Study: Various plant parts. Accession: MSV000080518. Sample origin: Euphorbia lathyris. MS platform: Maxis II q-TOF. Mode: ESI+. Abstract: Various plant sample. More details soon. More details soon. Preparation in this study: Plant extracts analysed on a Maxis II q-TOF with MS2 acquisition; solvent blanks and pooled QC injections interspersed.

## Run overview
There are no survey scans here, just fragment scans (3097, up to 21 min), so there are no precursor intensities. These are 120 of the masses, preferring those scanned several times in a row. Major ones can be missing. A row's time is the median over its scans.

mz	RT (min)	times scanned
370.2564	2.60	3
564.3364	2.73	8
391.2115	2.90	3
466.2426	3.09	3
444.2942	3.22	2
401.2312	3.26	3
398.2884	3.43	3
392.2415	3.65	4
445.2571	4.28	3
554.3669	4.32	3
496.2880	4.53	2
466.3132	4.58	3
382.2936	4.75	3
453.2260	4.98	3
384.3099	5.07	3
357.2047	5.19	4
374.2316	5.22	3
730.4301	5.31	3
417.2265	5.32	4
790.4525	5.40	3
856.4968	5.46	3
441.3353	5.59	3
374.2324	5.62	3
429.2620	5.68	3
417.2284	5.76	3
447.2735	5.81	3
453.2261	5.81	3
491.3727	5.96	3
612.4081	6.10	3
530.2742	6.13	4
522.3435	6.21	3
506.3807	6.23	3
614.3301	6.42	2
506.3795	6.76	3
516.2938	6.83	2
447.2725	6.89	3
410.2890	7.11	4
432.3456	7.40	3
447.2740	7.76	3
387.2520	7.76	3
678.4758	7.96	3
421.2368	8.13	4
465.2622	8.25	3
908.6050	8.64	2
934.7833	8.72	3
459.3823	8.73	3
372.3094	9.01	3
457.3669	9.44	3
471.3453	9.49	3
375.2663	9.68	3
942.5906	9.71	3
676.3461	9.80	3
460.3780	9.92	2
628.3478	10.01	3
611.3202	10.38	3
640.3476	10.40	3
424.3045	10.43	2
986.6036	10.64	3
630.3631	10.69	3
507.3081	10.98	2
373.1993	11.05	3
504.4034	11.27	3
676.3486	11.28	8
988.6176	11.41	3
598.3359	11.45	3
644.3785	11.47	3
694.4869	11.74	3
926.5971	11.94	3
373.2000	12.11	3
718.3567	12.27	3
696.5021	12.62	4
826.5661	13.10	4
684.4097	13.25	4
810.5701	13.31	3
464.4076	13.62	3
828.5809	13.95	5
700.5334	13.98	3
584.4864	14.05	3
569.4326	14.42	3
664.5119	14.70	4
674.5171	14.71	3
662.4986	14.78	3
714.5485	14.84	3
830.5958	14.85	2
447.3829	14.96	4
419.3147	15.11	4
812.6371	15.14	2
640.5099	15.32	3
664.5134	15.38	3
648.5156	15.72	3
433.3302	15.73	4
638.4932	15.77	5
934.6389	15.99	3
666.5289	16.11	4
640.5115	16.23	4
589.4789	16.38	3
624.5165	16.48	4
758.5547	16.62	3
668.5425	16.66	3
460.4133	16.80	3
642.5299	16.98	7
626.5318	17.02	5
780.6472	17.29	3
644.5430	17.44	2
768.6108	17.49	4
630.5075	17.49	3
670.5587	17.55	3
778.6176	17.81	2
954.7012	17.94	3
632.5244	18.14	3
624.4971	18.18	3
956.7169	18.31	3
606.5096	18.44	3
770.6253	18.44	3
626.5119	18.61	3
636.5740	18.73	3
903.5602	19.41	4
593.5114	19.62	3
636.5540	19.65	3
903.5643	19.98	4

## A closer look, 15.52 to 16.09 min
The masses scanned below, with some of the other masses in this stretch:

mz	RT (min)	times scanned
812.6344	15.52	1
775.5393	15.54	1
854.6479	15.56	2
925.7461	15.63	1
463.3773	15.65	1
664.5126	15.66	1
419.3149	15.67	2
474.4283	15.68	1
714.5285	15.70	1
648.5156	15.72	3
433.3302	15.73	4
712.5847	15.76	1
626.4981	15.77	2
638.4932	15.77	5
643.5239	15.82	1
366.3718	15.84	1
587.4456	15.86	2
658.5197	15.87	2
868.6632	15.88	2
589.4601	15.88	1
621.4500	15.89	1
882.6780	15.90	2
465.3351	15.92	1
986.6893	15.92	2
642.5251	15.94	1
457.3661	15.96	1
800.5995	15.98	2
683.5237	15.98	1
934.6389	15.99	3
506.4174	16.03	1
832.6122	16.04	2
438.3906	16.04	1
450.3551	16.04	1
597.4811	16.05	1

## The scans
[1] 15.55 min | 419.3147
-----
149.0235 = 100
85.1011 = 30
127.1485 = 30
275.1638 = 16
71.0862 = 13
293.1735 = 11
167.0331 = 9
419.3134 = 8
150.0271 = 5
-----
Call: The ion is C26H43O4+.
Peaks: 85.1011 C6H13+ | 127.1485 C9H19+ | 149.0235 C8H5O3+ | 167.0331 C8H7O4+ | 275.1638 C17H23O3+ | 293.1735 C17H25O4+ | 419.3134 C26H43O4+ (precursor)

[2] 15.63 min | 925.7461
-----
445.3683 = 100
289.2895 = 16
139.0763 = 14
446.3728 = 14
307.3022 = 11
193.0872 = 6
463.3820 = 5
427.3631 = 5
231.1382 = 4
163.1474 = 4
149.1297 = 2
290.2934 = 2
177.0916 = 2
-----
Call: The ion is C58H101O8+. This ion alone may not settle the call.

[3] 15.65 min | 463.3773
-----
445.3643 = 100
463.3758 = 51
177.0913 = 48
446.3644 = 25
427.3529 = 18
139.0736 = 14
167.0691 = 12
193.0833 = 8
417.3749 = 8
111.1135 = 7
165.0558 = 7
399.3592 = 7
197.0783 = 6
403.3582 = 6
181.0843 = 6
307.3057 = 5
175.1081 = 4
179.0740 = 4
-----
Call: C29H51O4+; most likely C29H50O4 as [M+H]+. No structure assigned. This scan alone may not settle the call.
Peaks: 139.0736 C8H11O2+ | 167.0691 C9H11O3+ | 181.0843 C10H13O3+ | 399.3592 C28H47O+ (CH2O2 + H2O lost) | 427.3529 C29H47O2+ (2 H2O lost) | 445.3643 C29H49O3+ (H2O lost) | 463.3758 C29H51O4+ (precursor)

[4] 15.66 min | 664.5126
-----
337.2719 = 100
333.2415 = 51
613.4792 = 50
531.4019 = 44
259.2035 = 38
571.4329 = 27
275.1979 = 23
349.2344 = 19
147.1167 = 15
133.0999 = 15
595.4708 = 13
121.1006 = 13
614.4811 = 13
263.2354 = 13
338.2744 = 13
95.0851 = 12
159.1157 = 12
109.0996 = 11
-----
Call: Tentative formulas, best first: C39H70NO7+, score 0.70. The first would be C39H69NO7 as [M+H]+. Assuming C39H70NO7+: peaks explained: 571.4329 C36H59O5+, 531.4019 C33H55O5+, 349.2344 C21H33O4+, 337.2719 C21H37O3+, 333.2415 C21H33O3+, 275.1979 C18H27O2+, 263.2354 C18H31O+, 259.2035 C18H27O+, 159.1157 C12H15+, 147.1167 C11H15+, 109.0996 C8H13+, 95.0851 C7H11+. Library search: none. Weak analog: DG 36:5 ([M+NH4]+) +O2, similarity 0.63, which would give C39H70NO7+.

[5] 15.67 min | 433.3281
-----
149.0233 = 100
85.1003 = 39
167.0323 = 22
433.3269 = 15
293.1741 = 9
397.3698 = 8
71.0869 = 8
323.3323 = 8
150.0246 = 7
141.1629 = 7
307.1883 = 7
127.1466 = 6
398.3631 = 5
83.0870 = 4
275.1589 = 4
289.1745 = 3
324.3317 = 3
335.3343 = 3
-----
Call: C27H45O4+; most likely C27H44O4 as [M+H]+. No structure assigned.
Peaks: 85.1003 C6H13+ | 127.1466 C9H19+ | 141.1629 C10H21+ | 149.0233 C8H5O3+ | 167.0323 C8H7O4+ | 293.1741 C17H25O4+ | 307.1883 C18H27O4+ | 433.3269 C27H45O4+ (precursor)

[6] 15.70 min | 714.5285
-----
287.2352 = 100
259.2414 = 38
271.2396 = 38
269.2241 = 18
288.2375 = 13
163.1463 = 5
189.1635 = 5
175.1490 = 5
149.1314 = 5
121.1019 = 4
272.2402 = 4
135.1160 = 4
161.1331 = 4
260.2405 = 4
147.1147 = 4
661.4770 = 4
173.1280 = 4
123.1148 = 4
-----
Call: C43H72NO7+; most likely C43H68O7 as [M+NH4]+. No structure assigned.
Peaks: 135.1160 C10H15+ | 163.1463 C12H19+ | 189.1635 C14H21+ | 259.2414 C19H31+ | 269.2241 C20H29+ | 271.2396 C20H31+ | 287.2352 C20H31O+

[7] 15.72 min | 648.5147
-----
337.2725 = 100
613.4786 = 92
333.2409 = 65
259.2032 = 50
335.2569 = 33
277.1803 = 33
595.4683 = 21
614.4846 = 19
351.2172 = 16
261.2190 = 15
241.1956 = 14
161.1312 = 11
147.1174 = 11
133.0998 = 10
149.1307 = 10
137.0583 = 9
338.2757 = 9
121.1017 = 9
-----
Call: Best ion formula, uncertain: C39H70NO6+.
Peaks: 137.0583 C8H9O2+ | 259.2032 C18H27O+ | 261.2190 C18H29O+ | 277.1803 C20H23N+• | 333.2409 C21H33O3+ | 335.2569 C21H35O3+ | 337.2725 C21H37O3+ | 351.2172 C23H29NO2+• | 595.4683 C39H63O4+ (2 H2O + NH3 lost) | 613.4786 C39H65O5+ (H2O + NH3 lost)

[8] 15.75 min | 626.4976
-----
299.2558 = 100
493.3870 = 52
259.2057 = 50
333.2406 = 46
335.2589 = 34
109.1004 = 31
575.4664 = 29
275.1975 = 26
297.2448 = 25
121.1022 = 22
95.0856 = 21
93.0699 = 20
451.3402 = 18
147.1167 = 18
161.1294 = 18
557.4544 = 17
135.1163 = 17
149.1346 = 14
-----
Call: Best ion formula, uncertain: C36H68NO7+.
Peaks: 93.0699 C7H9+ | 95.0856 C7H11+ | 109.1004 C8H13+ | 135.1163 C10H15+ | 147.1167 C11H15+ | 259.2057 C18H27O+ | 275.1975 C18H27O2+ | 297.2448 C21H31N+• | 299.2558 C18H35O3+ | 333.2406 C21H33O3+ | 335.2589 C24H33N+• | 451.3402 C27H47O5+ | 493.3870 C30H53O5+

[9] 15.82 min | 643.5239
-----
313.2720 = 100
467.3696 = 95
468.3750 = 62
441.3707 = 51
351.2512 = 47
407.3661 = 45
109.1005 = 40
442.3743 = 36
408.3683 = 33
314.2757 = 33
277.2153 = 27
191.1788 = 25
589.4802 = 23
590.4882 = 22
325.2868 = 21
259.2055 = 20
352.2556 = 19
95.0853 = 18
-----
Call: Best ion formula, uncertain: C36H71N2O7+. This ion alone may not settle the call.
Peaks: 95.0853 C7H11+ | 109.1005 C8H13+ | 191.1788 C14H23+ | 259.2055 C18H27O+ | 277.2153 C18H29O2+ | 313.2720 C19H37O3+ | 325.2868 C24H37+ | 351.2512 C21H35O4+ | 467.3696 C28H51O5+

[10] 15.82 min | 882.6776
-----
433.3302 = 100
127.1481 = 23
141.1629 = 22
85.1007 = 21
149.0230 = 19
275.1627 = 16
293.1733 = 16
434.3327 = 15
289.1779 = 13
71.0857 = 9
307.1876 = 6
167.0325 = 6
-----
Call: [2M+NH4]+ of C27H44O4; a weak lead is CCCCCCCCCCOC(=O)c1ccccc1C(=O)OCCC(C)CC(C)(C)C or something close to it. Likely class: Benzene and substituted derivatives. This ion alone may not settle the call.
Peaks: 71.0857 C5H11+ | 85.1007 C6H13+ | 127.1481 C9H19+ | 141.1629 C10H21+ | 149.0230 C8H5O3+ | 167.0325 C8H7O4+ | 275.1627 C17H23O3+ | 289.1779 C18H25O3+ | 293.1733 C17H25O4+ | 307.1876 C18H27O4+ | 433.3302 C27H45O4+

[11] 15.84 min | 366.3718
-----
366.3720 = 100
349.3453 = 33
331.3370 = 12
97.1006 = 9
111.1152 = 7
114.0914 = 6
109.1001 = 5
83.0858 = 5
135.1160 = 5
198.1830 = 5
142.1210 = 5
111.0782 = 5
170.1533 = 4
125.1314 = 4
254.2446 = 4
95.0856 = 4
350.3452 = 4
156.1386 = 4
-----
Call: A weak lead: FA 24:1 amide, C24H47NO, [M+H]+.
Peaks: 83.0858 C6H11+ | 95.0856 C7H11+ | 97.1006 C7H13+ | 109.1001 C8H13+ | 111.1152 C8H15+ | 114.0914 C6H12NO+ | 125.1314 C9H17+ | 135.1160 C10H15+ | 142.1210 C8H16NO+ | 170.1533 C10H20NO+ | 198.1830 C12H24NO+ | 349.3453 C24H45O+ (NH3 lost) | 366.3720 C24H48NO+ (precursor)

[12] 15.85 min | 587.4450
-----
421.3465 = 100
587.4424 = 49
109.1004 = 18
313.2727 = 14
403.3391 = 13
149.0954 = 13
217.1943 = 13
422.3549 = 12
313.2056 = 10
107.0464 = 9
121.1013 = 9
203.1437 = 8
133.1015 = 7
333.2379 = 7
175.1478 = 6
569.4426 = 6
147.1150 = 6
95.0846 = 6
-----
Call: Best ion formula, uncertain: C40H59O3+. This scan alone may not settle the call.
Peaks: 95.0846 C7H11+ | 109.1004 C8H13+ | 147.1150 C11H15+ | 149.0954 C10H13O+ | 175.1478 C13H19+ | 217.1943 C16H25+ | 313.2727 C19H37O3+ | 421.3465 C30H45O+ | 587.4424 C40H59O3+ (precursor)

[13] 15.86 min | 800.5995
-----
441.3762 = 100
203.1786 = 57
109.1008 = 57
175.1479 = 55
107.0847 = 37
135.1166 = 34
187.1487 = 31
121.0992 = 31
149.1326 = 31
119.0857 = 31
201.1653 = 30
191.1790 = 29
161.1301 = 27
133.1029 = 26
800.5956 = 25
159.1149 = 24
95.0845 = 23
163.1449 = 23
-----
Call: Best ion formula, uncertain: C48H82NO8+.
Peaks: 95.0845 C7H11+ | 107.0847 C8H11+ | 109.1008 C8H13+ | 119.0857 C9H11+ | 135.1166 C10H15+ | 159.1149 C12H15+ | 175.1479 C13H19+ | 191.1790 C14H23+ | 203.1786 C15H23+ | 800.5956 C48H82NO8+ (precursor)

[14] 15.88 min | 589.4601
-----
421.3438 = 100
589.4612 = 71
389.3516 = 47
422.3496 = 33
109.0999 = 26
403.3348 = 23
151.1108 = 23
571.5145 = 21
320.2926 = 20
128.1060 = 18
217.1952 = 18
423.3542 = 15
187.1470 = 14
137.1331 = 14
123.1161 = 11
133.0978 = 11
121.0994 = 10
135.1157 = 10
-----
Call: The ion is C40H61O3+.
Peaks: 109.0999 C8H13+ | 123.1161 C9H15+ | 135.1157 C10H15+ | 151.1108 C10H15O+ | 187.1470 C14H19+ | 217.1952 C16H25+ | 403.3348 C30H43+ | 421.3438 C30H45O+ | 589.4612 C40H61O3+ (precursor)

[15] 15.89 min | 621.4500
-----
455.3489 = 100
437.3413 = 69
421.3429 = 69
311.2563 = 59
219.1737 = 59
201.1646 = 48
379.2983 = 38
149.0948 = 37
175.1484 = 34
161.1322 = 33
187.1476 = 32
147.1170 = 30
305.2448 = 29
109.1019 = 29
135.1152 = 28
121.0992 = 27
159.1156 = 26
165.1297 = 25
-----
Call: By mass alone: 159.1156 C12H15+, 147.1170 C11H15+. No confident formula. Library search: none.

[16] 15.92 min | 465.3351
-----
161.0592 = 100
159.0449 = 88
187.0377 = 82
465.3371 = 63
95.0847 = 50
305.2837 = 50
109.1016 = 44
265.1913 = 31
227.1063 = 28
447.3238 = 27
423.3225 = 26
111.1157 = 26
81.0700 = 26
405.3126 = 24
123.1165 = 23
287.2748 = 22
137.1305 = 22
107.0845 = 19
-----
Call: Precursor loses H2O to 447.3238, C2H2O to 423.3225, C2H4O2 to 405.3126. By mass alone: 123.1165 C9H15+, 111.1157 C8H15+, 107.0845 C8H11+, 95.0847 C7H11+, 81.0700 C6H9+. No confident formula. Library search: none.

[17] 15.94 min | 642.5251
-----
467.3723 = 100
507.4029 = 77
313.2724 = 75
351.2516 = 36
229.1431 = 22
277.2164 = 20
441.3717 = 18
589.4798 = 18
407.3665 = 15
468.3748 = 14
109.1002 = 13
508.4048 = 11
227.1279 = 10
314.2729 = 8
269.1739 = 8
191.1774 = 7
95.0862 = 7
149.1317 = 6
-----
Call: C37H72NO7+; most likely C37H68O7 as [M+NH4]+. No structure assigned.
Peaks: 109.1002 C8H13+ | 191.1774 C14H23+ | 227.1279 C12H19O4+ | 229.1431 C12H21O4+ | 269.1739 C15H25O4+ | 277.2164 C18H29O2+ | 313.2724 C19H37O3+ | 351.2516 C21H35O4+ | 467.3723 C28H51O5+ | 589.4798 C37H65O5+ (2 H2O + NH3 lost)

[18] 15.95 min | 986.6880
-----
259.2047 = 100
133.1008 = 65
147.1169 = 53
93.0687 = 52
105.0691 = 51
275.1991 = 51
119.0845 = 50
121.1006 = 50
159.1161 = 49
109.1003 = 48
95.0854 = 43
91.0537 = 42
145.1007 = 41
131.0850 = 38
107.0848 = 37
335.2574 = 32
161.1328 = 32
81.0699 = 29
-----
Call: By mass alone: 159.1161 C12H15+, 147.1169 C11H15+, 145.1007 C11H13+, 131.0850 C10H11+, 119.0845 C9H11+, 109.1003 C8H13+, 107.0848 C8H11+, 105.0691 C8H9+, 95.0854 C7H11+, 93.0687 C7H9+, 91.0537 C7H7+, 81.0699 C6H9+. Often a marker: 91.0537 (benzyl or tropylium); isomers are possible. No confident formula. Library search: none.

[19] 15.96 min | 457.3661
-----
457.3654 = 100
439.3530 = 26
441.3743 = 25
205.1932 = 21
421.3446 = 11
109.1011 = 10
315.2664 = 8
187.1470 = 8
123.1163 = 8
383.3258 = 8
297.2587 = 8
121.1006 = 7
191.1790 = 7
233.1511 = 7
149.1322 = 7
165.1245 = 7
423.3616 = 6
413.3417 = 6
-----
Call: C30H49O3+; most likely C30H48O3 as [M+H]+. No structure assigned.
Peaks: 109.1011 C8H13+ | 123.1163 C9H15+ | 187.1470 C14H19+ | 191.1790 C14H23+ | 205.1932 C15H25+ | 233.1511 C15H21O2+ | 315.2664 C22H35O+ | 413.3417 C28H45O2+ (C2H4O lost) | 421.3446 C30H45O+ (2 H2O lost) | 439.3530 C30H47O2+ (H2O lost) | 457.3654 C30H49O3+ (precursor)
Candidates for C30H48O3 [M+H]+, with the chance of each: 0.45 Beta-Boswellic acid, CC1CCC2(C)CCC3(C)C(=CCC4C5(C)CCC(O)C(C)(C(=O)O)C5CCC43C)C2C1C | 0.11 Alpha-Boswellic acid, CC1(C)CCC2(C)CCC3(C)C(=CCC4C5(C)CCC(O)C(C)(C(=O)O)C5CCC43C)C2C1 | 0.05 Trametenolic acid, CC(C)=CCCC(C(=O)O)C1CCC2(C)C3=C(CCC12C)C1(C)CCC(O)C(C)(C)C1CC3 | 0.39 other

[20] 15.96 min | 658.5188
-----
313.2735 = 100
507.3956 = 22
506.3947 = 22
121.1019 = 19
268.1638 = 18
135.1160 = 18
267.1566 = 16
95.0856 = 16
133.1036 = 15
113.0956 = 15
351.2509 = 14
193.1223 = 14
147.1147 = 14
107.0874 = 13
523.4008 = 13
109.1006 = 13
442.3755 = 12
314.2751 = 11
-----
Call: Best ion formula, uncertain: C37H72NO8+.
Peaks: 95.0856 C7H11+ | 109.1006 C8H13+ | 113.0956 C7H13O+ | 135.1160 C10H15+ | 193.1223 C12H17O2+ | 267.1566 C15H23O4+ | 268.1638 C15H24O4+• | 313.2735 C19H37O3+ | 351.2509 C21H35O4+

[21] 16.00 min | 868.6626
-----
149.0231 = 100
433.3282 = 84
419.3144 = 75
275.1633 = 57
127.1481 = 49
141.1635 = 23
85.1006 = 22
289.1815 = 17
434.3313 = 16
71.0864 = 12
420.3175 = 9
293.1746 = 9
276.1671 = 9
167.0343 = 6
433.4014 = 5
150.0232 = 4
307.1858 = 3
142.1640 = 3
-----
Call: By mass alone: 141.1635 C10H21+, 127.1481 C9H19+, 85.1006 C6H13+. No confident formula. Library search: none.

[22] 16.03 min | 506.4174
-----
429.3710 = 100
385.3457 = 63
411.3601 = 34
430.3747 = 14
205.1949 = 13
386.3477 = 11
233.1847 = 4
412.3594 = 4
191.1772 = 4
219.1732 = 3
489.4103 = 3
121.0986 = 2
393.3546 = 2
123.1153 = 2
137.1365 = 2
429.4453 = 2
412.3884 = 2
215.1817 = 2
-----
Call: Best ion formula, uncertain: C31H56NO4+.
Peaks: 205.1949 C15H25+ | 385.3457 C27H45O+ | 411.3601 C29H47O+ | 429.3710 C29H49O2+ (C2H7NO2 lost)

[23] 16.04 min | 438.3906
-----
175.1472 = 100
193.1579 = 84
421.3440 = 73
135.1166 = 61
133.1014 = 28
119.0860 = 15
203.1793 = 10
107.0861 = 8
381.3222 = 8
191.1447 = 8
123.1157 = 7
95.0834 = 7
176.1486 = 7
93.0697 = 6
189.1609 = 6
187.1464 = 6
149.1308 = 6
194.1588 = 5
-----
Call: C27H52NO3+; most likely C27H48O3 as [M+NH4]+. No structure assigned.
Peaks: 93.0697 C7H9+ | 123.1157 C9H15+ | 135.1166 C10H15+ | 175.1472 C13H19+ | 187.1464 C14H19+ | 193.1579 C13H21O+ | 203.1793 C15H23+

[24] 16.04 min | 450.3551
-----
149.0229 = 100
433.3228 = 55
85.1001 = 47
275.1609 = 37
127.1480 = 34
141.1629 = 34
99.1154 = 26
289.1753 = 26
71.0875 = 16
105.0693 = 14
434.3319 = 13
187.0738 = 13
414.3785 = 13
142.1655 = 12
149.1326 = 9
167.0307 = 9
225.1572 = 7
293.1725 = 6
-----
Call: The ion is C27H48NO4+.
Peaks: 85.1001 C6H13+ | 99.1154 C7H15+ | 105.0693 C8H9+ | 127.1480 C9H19+ | 141.1629 C10H21+ | 149.0229 C8H5O3+ | 187.0738 C12H11O2+ | 293.1725 C17H25O4+
Candidates for C27H44O4 [M+NH4]+, with the chance of each: 0.10 2-O-decyl 1-O-nonyl benzene-1,2-dicarboxylate, CCCCCCCCCCOC(=O)c1ccccc1C(=O)OCCCCCCCCC | 0.03 1-O-decyl 2-O-(7-methyloctyl) benzene-1,2-dicarboxylate, CCCCCCCCCCOC(=O)c1ccccc1C(=O)OCCCCCCC(C)C | 0.87 other

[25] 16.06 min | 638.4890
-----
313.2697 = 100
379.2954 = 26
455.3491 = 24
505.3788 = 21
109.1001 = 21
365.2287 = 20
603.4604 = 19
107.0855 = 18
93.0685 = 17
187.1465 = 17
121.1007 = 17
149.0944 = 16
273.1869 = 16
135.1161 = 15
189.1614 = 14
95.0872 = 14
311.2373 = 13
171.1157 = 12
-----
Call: By mass alone: 171.1157 C13H15+, 135.1161 C10H15+, 109.1001 C8H13+, 107.0855 C8H11+. No confident formula. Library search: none.

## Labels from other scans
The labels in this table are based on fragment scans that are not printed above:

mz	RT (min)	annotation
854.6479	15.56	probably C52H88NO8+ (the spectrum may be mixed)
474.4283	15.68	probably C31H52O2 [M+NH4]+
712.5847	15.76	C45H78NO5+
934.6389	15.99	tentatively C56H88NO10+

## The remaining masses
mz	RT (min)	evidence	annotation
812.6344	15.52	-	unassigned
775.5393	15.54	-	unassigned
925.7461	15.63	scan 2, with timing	probably [2M+H]+ of the molecule that gives 463.3773 (C29H50O4)
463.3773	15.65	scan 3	probably C29H50O4 [M+H]+
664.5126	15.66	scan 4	unassigned
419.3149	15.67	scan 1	C26H43O4+
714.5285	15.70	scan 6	probably C43H68O7 [M+NH4]+
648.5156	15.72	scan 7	tentatively C39H70NO6+
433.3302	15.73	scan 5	probably C27H44O4 [M+H]+
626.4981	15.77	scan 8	tentatively C36H68NO7+
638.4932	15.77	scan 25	unassigned
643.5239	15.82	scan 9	tentatively C36H71N2O7+
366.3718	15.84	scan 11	tentatively FA 24:1 amide, C24H47NO [M+H]+, usually a lab contaminant
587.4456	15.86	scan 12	tentatively C40H59O3+
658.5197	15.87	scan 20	tentatively C37H72NO8+
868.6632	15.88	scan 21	unassigned
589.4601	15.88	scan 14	C40H61O3+
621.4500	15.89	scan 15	unassigned
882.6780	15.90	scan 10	tentatively CCCCCCCCCCOC(=O)c1ccccc1C(=O)OCCC(C)CC(C)(C)C or an isomer, C27H44O4 [2M+NH4]+, usually a lab contaminant
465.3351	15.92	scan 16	unassigned
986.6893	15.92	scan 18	unassigned
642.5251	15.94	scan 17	probably C37H68O7 [M+NH4]+
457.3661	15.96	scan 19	probably C30H48O3 [M+H]+
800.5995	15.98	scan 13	tentatively C48H82NO8+
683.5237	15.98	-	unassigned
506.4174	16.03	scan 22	tentatively C31H56NO4+
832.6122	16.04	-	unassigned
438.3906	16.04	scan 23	probably C27H48O3 [M+NH4]+
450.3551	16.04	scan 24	C27H48NO4+
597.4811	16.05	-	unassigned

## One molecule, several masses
- At 15.65 min, 2 masses probably come from one molecule, C29H50O4: 463.3773 [M+H]+ and 925.7461 [2M+H]+.